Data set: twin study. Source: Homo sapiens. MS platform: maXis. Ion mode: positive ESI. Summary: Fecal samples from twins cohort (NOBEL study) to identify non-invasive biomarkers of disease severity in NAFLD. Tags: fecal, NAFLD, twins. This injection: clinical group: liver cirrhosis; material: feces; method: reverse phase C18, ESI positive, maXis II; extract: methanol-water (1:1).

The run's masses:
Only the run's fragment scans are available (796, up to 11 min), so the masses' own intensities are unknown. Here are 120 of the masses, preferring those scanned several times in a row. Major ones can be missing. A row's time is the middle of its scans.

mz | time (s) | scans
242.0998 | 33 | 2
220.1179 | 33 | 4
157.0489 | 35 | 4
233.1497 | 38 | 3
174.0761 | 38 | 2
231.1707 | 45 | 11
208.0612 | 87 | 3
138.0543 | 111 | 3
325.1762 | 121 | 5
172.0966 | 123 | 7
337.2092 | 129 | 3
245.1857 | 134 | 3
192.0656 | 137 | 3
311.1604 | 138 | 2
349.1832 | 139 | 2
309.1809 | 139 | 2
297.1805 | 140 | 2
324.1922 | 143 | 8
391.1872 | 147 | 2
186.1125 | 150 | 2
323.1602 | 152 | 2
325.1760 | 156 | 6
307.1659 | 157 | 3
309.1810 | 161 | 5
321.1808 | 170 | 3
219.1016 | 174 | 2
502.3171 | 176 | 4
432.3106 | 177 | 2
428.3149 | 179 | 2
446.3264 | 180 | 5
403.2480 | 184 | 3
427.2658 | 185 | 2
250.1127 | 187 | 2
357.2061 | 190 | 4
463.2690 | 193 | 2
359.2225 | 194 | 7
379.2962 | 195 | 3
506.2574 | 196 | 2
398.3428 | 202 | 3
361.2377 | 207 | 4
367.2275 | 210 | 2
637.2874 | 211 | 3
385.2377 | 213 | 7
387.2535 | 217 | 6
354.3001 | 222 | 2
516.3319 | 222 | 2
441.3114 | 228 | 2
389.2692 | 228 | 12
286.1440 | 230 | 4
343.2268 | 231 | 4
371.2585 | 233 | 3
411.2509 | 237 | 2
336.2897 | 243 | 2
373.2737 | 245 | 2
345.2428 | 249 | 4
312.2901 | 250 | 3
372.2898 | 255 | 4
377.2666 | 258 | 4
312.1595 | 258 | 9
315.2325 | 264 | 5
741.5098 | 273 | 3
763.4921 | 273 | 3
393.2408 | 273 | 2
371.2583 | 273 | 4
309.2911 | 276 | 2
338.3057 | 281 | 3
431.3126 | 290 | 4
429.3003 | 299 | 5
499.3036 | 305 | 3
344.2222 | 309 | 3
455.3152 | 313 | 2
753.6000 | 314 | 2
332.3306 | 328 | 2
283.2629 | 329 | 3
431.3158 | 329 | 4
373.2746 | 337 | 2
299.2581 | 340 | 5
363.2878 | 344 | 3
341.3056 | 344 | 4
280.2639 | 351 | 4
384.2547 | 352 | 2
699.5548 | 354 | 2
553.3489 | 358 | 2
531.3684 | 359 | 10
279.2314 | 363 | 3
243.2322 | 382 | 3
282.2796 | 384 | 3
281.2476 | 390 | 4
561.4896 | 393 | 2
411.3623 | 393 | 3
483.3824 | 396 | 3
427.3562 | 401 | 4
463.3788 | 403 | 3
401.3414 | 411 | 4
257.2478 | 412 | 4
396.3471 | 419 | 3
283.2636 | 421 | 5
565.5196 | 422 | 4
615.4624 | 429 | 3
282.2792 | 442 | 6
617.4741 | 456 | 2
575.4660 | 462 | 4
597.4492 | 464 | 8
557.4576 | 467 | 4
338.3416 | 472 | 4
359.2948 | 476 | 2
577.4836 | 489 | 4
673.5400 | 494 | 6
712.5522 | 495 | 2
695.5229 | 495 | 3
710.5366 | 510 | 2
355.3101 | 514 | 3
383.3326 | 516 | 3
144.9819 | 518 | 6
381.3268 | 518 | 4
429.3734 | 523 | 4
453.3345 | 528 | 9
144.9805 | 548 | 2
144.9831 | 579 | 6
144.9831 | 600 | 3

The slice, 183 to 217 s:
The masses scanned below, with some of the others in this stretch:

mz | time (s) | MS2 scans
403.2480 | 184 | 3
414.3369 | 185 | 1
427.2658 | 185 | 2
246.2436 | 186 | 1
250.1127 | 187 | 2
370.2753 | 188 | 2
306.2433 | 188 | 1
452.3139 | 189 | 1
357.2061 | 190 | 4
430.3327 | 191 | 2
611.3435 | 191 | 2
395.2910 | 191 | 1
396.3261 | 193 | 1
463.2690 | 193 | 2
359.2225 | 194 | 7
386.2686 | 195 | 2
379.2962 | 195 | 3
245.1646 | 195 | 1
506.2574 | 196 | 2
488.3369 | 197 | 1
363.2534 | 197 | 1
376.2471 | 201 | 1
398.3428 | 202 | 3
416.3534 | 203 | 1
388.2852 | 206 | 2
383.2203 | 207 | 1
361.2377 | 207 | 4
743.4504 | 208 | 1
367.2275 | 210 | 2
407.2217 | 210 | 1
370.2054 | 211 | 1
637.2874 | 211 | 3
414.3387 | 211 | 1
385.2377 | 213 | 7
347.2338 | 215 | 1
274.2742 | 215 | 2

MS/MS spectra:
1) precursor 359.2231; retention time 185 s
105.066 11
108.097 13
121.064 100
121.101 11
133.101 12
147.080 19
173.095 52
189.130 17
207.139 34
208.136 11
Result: C22H31O4+; most likely C22H30O4 as [M+H]+. No structure assigned. (p = 0.81). Likely class: Steroids and steroid derivatives.
Structure candidates for C22H30O4 [M+H]+, most likely first:
- CC1CC2C3CCC4=CC(=O)C=CC4(C)C3CCC2(C)C1C(=O)C(O)O (0.04)
- CC1CC2C3CCC4=CC(=O)C=CC4(C)C3CCC2(C)C1(O)C(=O)CO (0.04)
- CC1CC2C3CCC4=CC(=O)C=CC4(C)C3C(O)CC2(C)C1C(=O)CO (0.04)
- CC(O)C(=O)C1(O)CCC2C3CCC4=CC(=O)C=CC4(C)C3CCC21C (0.04)
- other (0.84)
Peak assignments:
- m/z 173.095 C12H13O+ (C10H18O3 lost)
- m/z 147.080 C10H11O+
- m/z 133.101 C10H13+
- m/z 121.101 C9H13+
- m/z 121.064 C8H9O+

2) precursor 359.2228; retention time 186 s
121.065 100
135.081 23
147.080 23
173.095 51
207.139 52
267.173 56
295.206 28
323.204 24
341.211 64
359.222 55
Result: C22H31O4+; most likely C22H30O4 as [M+H]+. No structure assigned. (p = 0.94). Likely class: Steroids and steroid derivatives.
Structure candidates for C22H30O4 [M+H]+, most likely first:
- Bendigole A, CC(C(=O)O)C1CCC2C3CCC4=CC(=O)C=CC4(C)C3CC(O)C12C (0.44)
- 9alpha-hydroxy-3-oxo-23,24-bisnorchola-1,4-dien-22-oate, CC(C(=O)O)C1CCC2C3CCC4=CC(=O)C=CC4(C)C3(O)CCC12C (0.14)
- CC1CC2C3CCC4=CC(=O)C=CC4(C)C3CCC2(C)C1C(=O)C(O)O (0.05)
- CC1CC(C(=O)C(O)O)C2(C)CCC3C(CCC4=CC(=O)C=CC43C)C12 (0.04)
- other (0.33)
Peak assignments:
- m/z 359.222 C22H31O4+ (precursor)
- m/z 341.211 C22H29O3+ (H2O lost)
- m/z 295.206 C21H27O+ (CH2O2 + H2O lost)
- m/z 267.173 C19H23O+ (C3H8O3 lost)
- m/z 173.095 C12H13O+ (C10H18O3 lost)
- m/z 147.080 C10H11O+
- m/z 121.065 C8H9O+

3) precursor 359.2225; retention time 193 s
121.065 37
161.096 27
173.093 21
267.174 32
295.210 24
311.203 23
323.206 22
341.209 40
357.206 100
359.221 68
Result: The ion is C22H31O4+.

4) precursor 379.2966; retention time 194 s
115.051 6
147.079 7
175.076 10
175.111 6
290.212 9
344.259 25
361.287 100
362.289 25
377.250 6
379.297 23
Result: Ion formula probably C22H39N2O3+. A better scan would help confirm this.

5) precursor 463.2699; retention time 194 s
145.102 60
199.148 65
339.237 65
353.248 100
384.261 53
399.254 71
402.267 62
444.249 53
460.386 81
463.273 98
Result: Ion formula probably C26H39O7+. A better scan would help confirm this.

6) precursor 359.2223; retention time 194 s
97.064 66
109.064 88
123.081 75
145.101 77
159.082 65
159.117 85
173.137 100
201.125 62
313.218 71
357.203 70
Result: The ion is C22H31O4+. Much of the strong signal is not assigned to this ion.

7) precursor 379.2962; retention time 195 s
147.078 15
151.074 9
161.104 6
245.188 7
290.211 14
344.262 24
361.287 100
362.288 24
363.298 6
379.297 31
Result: Ion formula probably C22H39N2O3+. A better scan would help confirm this.

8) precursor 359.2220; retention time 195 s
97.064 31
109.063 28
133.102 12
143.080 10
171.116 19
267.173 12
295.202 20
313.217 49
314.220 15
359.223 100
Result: C22H31O4+; most likely C22H30O4 as [M+H]+. No structure assigned. (p = 0.94). Likely class: Steroids and steroid derivatives.
Structure candidates for C22H30O4 [M+H]+, most likely first:
- CC(=O)C1(OC=O)CCC2C3CCC4=CC(=O)CCC4(C)C3CCC21C (0.04)
- CC1CC2C3CCC4=CC(=O)CCC4(C)C3CCC2(C)C1C(=O)C(=O)O (0.04)
- 3-hydroxy-9-oxo-9,10-seco-23,24-bisnor-1,3,5-cholatrienoate, Cc1ccc(O)cc1CCC1C(=O)CCC2(C)C(C(C)C(=O)O)CCC12 (0.03)
- CC(C(=O)O)C1CCC2C3CCC4=CC(=O)CCC4(C)C3CC(=O)C12C (in silico) (0.03)
- other (0.86)
Peak assignments:
- m/z 359.223 C22H31O4+ (precursor)
- m/z 313.217 C21H29O2+ (CH2O2 lost)
- m/z 267.173 C19H23O+ (C3H8O3 lost)
- m/z 171.116 C13H15+ (C9H16O4 lost)
- m/z 97.064 C6H9O+

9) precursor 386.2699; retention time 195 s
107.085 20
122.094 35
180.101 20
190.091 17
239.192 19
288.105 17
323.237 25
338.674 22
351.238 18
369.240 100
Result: Ion formula probably C24H36NO3+.

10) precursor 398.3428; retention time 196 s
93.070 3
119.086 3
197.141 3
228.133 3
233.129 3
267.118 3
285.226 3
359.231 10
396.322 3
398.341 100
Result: Ion formula probably C27H44NO+. A better scan would help confirm this.

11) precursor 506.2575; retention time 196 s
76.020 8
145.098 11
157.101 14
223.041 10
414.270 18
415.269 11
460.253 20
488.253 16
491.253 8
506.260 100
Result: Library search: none. No formula scored well. Losses from the precursor: CH2O2 to 460.253. Low-mass fragments fit 157.101 C12H13+.

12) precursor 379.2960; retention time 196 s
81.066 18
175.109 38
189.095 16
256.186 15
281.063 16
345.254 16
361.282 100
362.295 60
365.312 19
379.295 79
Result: Ion formula probably C22H39N2O3+. A better scan would help confirm this.

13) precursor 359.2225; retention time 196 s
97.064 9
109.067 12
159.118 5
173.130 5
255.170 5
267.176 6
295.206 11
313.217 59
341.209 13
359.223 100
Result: C22H31O4+; most likely C22H30O4 as [M+H]+. No structure assigned. (p = 0.92).
Structure candidates for C22H30O4 [M+H]+, most likely first:
- CC1CC2C3CCC4=CC(=O)CCC4(C)C3CCC2(C)C1C(=O)C(=O)O (0.17)
- CC(C(=O)O)C1CCC2C3CCC4=CC(=O)CCC4(C)C3CC(=O)C12C (in silico) (0.05)
- CC(=O)C1(C(=O)O)CCC2C3CCC4=CC(=O)CCC4(C)C3CCC21C (0.05)
- other (0.73)
Peak assignments:
- m/z 359.223 C22H31O4+ (precursor)
- m/z 341.209 C22H29O3+ (H2O lost)
- m/z 313.217 C21H29O2+ (CH2O2 lost)
- m/z 295.206 C21H27O+ (CH2O2 + H2O lost)
- m/z 97.064 C6H9O+

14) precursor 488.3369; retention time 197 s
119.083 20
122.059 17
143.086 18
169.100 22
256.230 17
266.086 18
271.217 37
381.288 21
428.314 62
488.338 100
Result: Ion formula probably C29H46NO5+.

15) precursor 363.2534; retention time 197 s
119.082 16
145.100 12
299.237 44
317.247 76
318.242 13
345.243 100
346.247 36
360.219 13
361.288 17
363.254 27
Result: C22H35O4+; most likely C22H34O4 as [M+H]+. No structure assigned. (p = 0.78).
Peak assignments:
- m/z 363.254 C22H35O4+ (precursor)
- m/z 345.243 C22H33O3+ (H2O lost)
- m/z 317.247 C21H33O2+ (CH2O2 lost)
- m/z 299.237 C21H31O+ (CH2O2 + H2O lost)
- m/z 145.100 C11H13+

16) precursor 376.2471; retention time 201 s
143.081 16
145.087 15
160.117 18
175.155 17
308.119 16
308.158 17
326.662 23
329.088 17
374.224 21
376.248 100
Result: Ion formula probably C22H34NO4+.

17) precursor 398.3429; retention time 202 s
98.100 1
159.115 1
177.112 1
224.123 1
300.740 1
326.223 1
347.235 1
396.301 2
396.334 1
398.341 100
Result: Ion formula probably C27H44NO+. A better scan would help confirm this.

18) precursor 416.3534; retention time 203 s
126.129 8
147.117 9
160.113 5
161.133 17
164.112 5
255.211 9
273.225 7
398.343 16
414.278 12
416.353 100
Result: [M+H]+ of C27H45NO2; best candidate, uncertain: Tomatidine, CC1CCC2(NC1)OC1CC3C4CCC5CC(O)CCC5(C)C4CCC3(C)C1C2C.

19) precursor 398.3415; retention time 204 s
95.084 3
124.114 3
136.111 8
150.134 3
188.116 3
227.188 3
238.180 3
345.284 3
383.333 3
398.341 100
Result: Ion formula probably C27H44NO+.

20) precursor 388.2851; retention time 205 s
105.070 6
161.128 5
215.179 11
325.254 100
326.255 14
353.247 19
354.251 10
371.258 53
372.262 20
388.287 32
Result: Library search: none. No formula scored well. Losses from the precursor: NH3 to 371.258, H2O + NH3 to 353.247. Low-mass fragments fit 105.070 C8H9+.

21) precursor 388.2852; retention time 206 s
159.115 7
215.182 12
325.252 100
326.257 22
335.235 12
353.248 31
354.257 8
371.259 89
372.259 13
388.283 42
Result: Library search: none. No formula scored well. Losses from the precursor: NH3 to 371.259, H2O + NH3 to 353.248.

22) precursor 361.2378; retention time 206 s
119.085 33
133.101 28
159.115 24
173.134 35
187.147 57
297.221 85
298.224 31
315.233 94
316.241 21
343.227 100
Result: Ion formula probably C22H33O4+. A better scan would help confirm this. (p = 0.85).
Peak assignments:
- m/z 343.227 C22H31O3+ (H2O lost)
- m/z 315.233 C21H31O2+ (CH2O2 lost)
- m/z 297.221 C21H29O+ (CH2O2 + H2O lost)
- m/z 187.147 C14H19+ (C8H14O4 lost)
- m/z 133.101 C10H13+
- m/z 119.085 C9H11+

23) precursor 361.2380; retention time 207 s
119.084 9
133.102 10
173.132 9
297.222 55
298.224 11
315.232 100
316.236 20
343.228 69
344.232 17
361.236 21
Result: C22H33O4+; most likely C22H32O4 as [M+H]+. No structure assigned. (p = 0.96).
Structure candidates for C22H32O4 [M+H]+, most likely first:
- CC(C(=O)O)C1CCC2C3CCC4CC5CCC4(C)C3(O5)C(=O)CC12C (0.10)
- CC(=O)C1(O)CCC2C3CC=C4CC(OC=O)CCC4(C)C3CCC21C (0.03)
- CC(=O)C1(C(=O)O)CCC2C3CC=C4CC(O)CCC4(C)C3CCC21C (0.03)
- other (0.84)
Peak assignments:
- m/z 361.236 C22H33O4+ (precursor)
- m/z 315.232 C21H31O2+ (CH2O2 lost)
- m/z 297.222 C21H29O+ (CH2O2 + H2O lost)
- m/z 173.132 C13H17+ (C9H16O4 lost)
- m/z 133.102 C10H13+
- m/z 119.084 C9H11+

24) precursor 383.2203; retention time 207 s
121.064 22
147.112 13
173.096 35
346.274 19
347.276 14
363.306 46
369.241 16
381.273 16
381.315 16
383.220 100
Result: Elutes with scan 23, and the two masses fit one molecule, C22H32O4, as [M+H]+ there and [M+Na]+ here. The ion is then C22H32NaO4+.

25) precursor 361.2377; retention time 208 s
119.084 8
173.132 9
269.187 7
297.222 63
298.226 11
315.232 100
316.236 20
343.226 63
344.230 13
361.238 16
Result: C22H33O4+; most likely C22H32O4 as [M+H]+. No structure assigned. (p = 0.96).
Structure candidates for C22H32O4 [M+H]+, most likely first:
- CC(C(=O)O)C1CCC2C3CCC4CC5CCC4(C)C3(O5)C(=O)CC12C (0.10)
- CC(=O)C1(O)CCC2C3CC=C4CC(OC=O)CCC4(C)C3CCC21C (0.03)
- CC(=O)C1(C(=O)O)CCC2C3CC=C4CC(O)CCC4(C)C3CCC21C (0.03)
- other (0.84)
Peak assignments:
- m/z 361.238 C22H33O4+ (precursor)
- m/z 343.226 C22H31O3+ (H2O lost)
- m/z 315.232 C21H31O2+ (CH2O2 lost)
- m/z 269.187 C19H25O+ (C3H8O3 lost)
- m/z 173.132 C13H17+ (C9H16O4 lost)

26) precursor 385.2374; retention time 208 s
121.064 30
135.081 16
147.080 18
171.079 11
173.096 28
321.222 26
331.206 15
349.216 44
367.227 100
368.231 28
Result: C24H33O4+; most likely C24H32O4 as [M+H]+. No structure assigned. (p = 0.94).
Structure candidates for C24H32O4 [M+H]+, most likely first:
- CC(CCC(=O)O)C1CCC2C3CCC4=CC(=O)C=CC4(C)C3CC(=O)C12C (0.29)
- CC12C=CC(=O)C=C1CCC1C2CCC2(C)C1C1CCC1C2(O)CCC(=O)O (0.07)
- other (0.64)
Peak assignments:
- m/z 367.227 C24H31O3+ (H2O lost)
- m/z 349.216 C24H29O2+ (2 H2O lost)
- m/z 331.206 C24H27O+ (3 H2O lost)
- m/z 321.222 C23H29O+ (CH2O2 + H2O lost)
- m/z 173.096 C12H13O+
- m/z 171.079 C12H11O+
- m/z 147.080 C10H11O+
- m/z 135.081 C9H11O+
- m/z 121.064 C8H9O+

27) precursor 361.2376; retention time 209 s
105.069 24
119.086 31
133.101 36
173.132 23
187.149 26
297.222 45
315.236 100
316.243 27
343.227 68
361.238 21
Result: The ion is C22H33O4+. A better scan would help confirm this.

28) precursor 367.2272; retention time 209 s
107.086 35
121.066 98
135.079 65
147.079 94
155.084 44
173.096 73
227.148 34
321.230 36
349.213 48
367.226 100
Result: The ion is C24H31O3+.

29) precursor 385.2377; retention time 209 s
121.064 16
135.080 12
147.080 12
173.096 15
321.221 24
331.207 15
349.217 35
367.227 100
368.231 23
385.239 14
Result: C24H33O4+; most likely C24H32O4 as [M+H]+. No structure assigned. (p = 0.95).
Structure candidates for C24H32O4 [M+H]+, most likely first:
- CC(CCC(=O)O)C1CCC2C3CCC4=CC(=O)C=CC4(C)C3CC(=O)C12C (0.29)
- CC12C=CC(=O)C=C1CCC1C2CCC2(C)C1C1CCC1C2(O)CCC(=O)O (0.07)
- other (0.64)
Peak assignments:
- m/z 385.239 C24H33O4+ (precursor)
- m/z 367.227 C24H31O3+ (H2O lost)
- m/z 331.207 C24H27O+ (3 H2O lost)
- m/z 321.221 C23H29O+ (CH2O2 + H2O lost)
- m/z 173.096 C12H13O+
- m/z 147.080 C10H11O+
- m/z 135.080 C9H11O+
- m/z 121.064 C8H9O+

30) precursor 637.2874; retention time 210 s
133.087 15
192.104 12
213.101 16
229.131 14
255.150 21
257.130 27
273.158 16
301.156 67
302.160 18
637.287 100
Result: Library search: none. No formula scored well.

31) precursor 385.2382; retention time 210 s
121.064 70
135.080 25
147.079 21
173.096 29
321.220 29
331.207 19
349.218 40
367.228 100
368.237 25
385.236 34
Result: C24H33O4+; most likely C24H32O4 as [M+H]+. No structure assigned. (p = 0.94).
Structure candidates for C24H32O4 [M+H]+, most likely first:
- CC(CCC(=O)O)C1CCC2C3CCC4=CC(=O)C=CC4(C)C3CC(=O)C12C (0.29)
- CC12C=CC(=O)C=C1CCC1C2CCC2(C)C1C1CCC1C2(O)CCC(=O)O (0.07)
- other (0.64)
Peak assignments:
- m/z 385.236 C24H33O4+ (precursor)
- m/z 367.228 C24H31O3+ (H2O lost)
- m/z 331.207 C24H27O+ (3 H2O lost)
- m/z 321.220 C23H29O+ (CH2O2 + H2O lost)
- m/z 173.096 C12H13O+
- m/z 147.079 C10H11O+
- m/z 135.080 C9H11O+
- m/z 121.064 C8H9O+

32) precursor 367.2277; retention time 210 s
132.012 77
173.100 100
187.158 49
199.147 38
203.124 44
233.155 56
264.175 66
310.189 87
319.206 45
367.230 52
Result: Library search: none. No formula scored well.

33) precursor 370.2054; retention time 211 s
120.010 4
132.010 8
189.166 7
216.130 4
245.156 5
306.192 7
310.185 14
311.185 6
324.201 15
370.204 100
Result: Ion formula probably C19H32NO4S+. A better scan would help confirm this.

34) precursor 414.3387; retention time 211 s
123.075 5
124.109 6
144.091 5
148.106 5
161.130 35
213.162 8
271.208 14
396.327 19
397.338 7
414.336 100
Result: Ion formula probably C27H44NO2+. A better scan would help confirm this.

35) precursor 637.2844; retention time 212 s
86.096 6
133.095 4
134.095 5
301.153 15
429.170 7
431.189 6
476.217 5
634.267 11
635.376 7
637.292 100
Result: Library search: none. No formula scored well. Low-mass fragments fit 86.096 C5H12N+.

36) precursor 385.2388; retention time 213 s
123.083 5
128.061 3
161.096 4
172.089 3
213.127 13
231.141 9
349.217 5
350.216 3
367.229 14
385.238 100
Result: The ion is C24H33O4+. A better scan would help confirm this.

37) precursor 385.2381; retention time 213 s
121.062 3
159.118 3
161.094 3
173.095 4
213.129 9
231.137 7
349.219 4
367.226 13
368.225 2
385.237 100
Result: The ion is C24H33O4+. A better scan would help confirm this.

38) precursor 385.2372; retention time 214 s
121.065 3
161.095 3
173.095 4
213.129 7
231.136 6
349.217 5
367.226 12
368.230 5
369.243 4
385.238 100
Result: C24H33O4+; most likely C24H32O4 as [M+H]+. No structure assigned. (p = 0.84).
Structure candidates for C24H32O4 [M+H]+, most likely first:
- CC(CCC(=O)O)C1CCC2C3C=CC4=CC(=O)CCC4(C)C3CC(=O)C12C (0.13)
- other (0.87)
Peak assignments:
- m/z 385.238 C24H33O4+ (precursor)
- m/z 367.226 C24H31O3+ (H2O lost)
- m/z 231.136 C15H19O2+ (C9H14O2 lost)
- m/z 173.095 C12H13O+
- m/z 161.095 C11H13O+
- m/z 121.065 C8H9O+

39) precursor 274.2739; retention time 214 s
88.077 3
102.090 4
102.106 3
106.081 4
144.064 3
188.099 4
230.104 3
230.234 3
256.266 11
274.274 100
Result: The ion is C16H36NO2+.

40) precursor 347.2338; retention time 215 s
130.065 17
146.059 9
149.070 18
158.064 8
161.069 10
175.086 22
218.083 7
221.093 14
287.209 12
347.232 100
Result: Ion formula probably C20H31N2O3+.

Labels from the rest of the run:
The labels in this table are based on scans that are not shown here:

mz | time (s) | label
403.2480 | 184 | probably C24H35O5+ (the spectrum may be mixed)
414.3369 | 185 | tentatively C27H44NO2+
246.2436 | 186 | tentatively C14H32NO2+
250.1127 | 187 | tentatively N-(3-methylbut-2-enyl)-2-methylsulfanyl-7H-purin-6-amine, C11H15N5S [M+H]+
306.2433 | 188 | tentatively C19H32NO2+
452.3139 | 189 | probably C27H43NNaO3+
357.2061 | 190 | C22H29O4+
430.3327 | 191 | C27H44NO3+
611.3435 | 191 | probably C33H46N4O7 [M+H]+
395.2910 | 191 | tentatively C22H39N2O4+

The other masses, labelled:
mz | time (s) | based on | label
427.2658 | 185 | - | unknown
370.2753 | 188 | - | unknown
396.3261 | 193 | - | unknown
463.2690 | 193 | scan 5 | tentatively C26H39O7+
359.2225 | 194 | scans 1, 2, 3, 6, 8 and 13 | probably C22H30O4 [M+H]+
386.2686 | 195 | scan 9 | tentatively C24H36NO3+
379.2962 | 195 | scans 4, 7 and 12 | tentatively C22H39N2O3+
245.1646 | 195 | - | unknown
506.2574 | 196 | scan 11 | unknown
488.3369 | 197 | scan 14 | tentatively C29H46NO5+
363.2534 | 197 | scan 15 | probably C22H34O4 [M+H]+
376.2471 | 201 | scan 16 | tentatively C22H34NO4+
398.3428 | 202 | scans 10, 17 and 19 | tentatively C27H44NO+
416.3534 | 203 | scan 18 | tentatively Tomatidine, C27H45NO2 [M+H]+
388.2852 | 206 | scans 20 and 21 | unknown
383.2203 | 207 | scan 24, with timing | probably [M+Na]+ of the molecule that gives 361.2377 (C22H32O4)
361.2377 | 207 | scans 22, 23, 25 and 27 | probably C22H32O4 [M+H]+
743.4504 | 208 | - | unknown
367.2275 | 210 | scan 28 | probably C24H31O3+
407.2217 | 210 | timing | probably [M+Na]+ of the molecule that gives 385.2377 (C24H32O4)
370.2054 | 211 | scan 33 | tentatively C19H32NO4S+
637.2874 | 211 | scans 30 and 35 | unknown
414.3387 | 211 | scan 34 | tentatively C27H44NO2+
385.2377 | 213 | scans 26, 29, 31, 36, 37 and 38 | probably C24H32O4 [M+H]+
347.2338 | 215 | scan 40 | tentatively C20H31N2O3+
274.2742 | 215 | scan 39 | probably C16H36NO2+

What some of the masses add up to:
- At 207 s, 2 masses probably come from one molecule, C22H32O4: 361.2377 [M+H]+ and 383.2203 [M+Na]+.
- At 213 s, 2 masses probably come from one molecule, C24H32O4: 385.2377 [M+H]+ and 407.2217 [M+Na]+.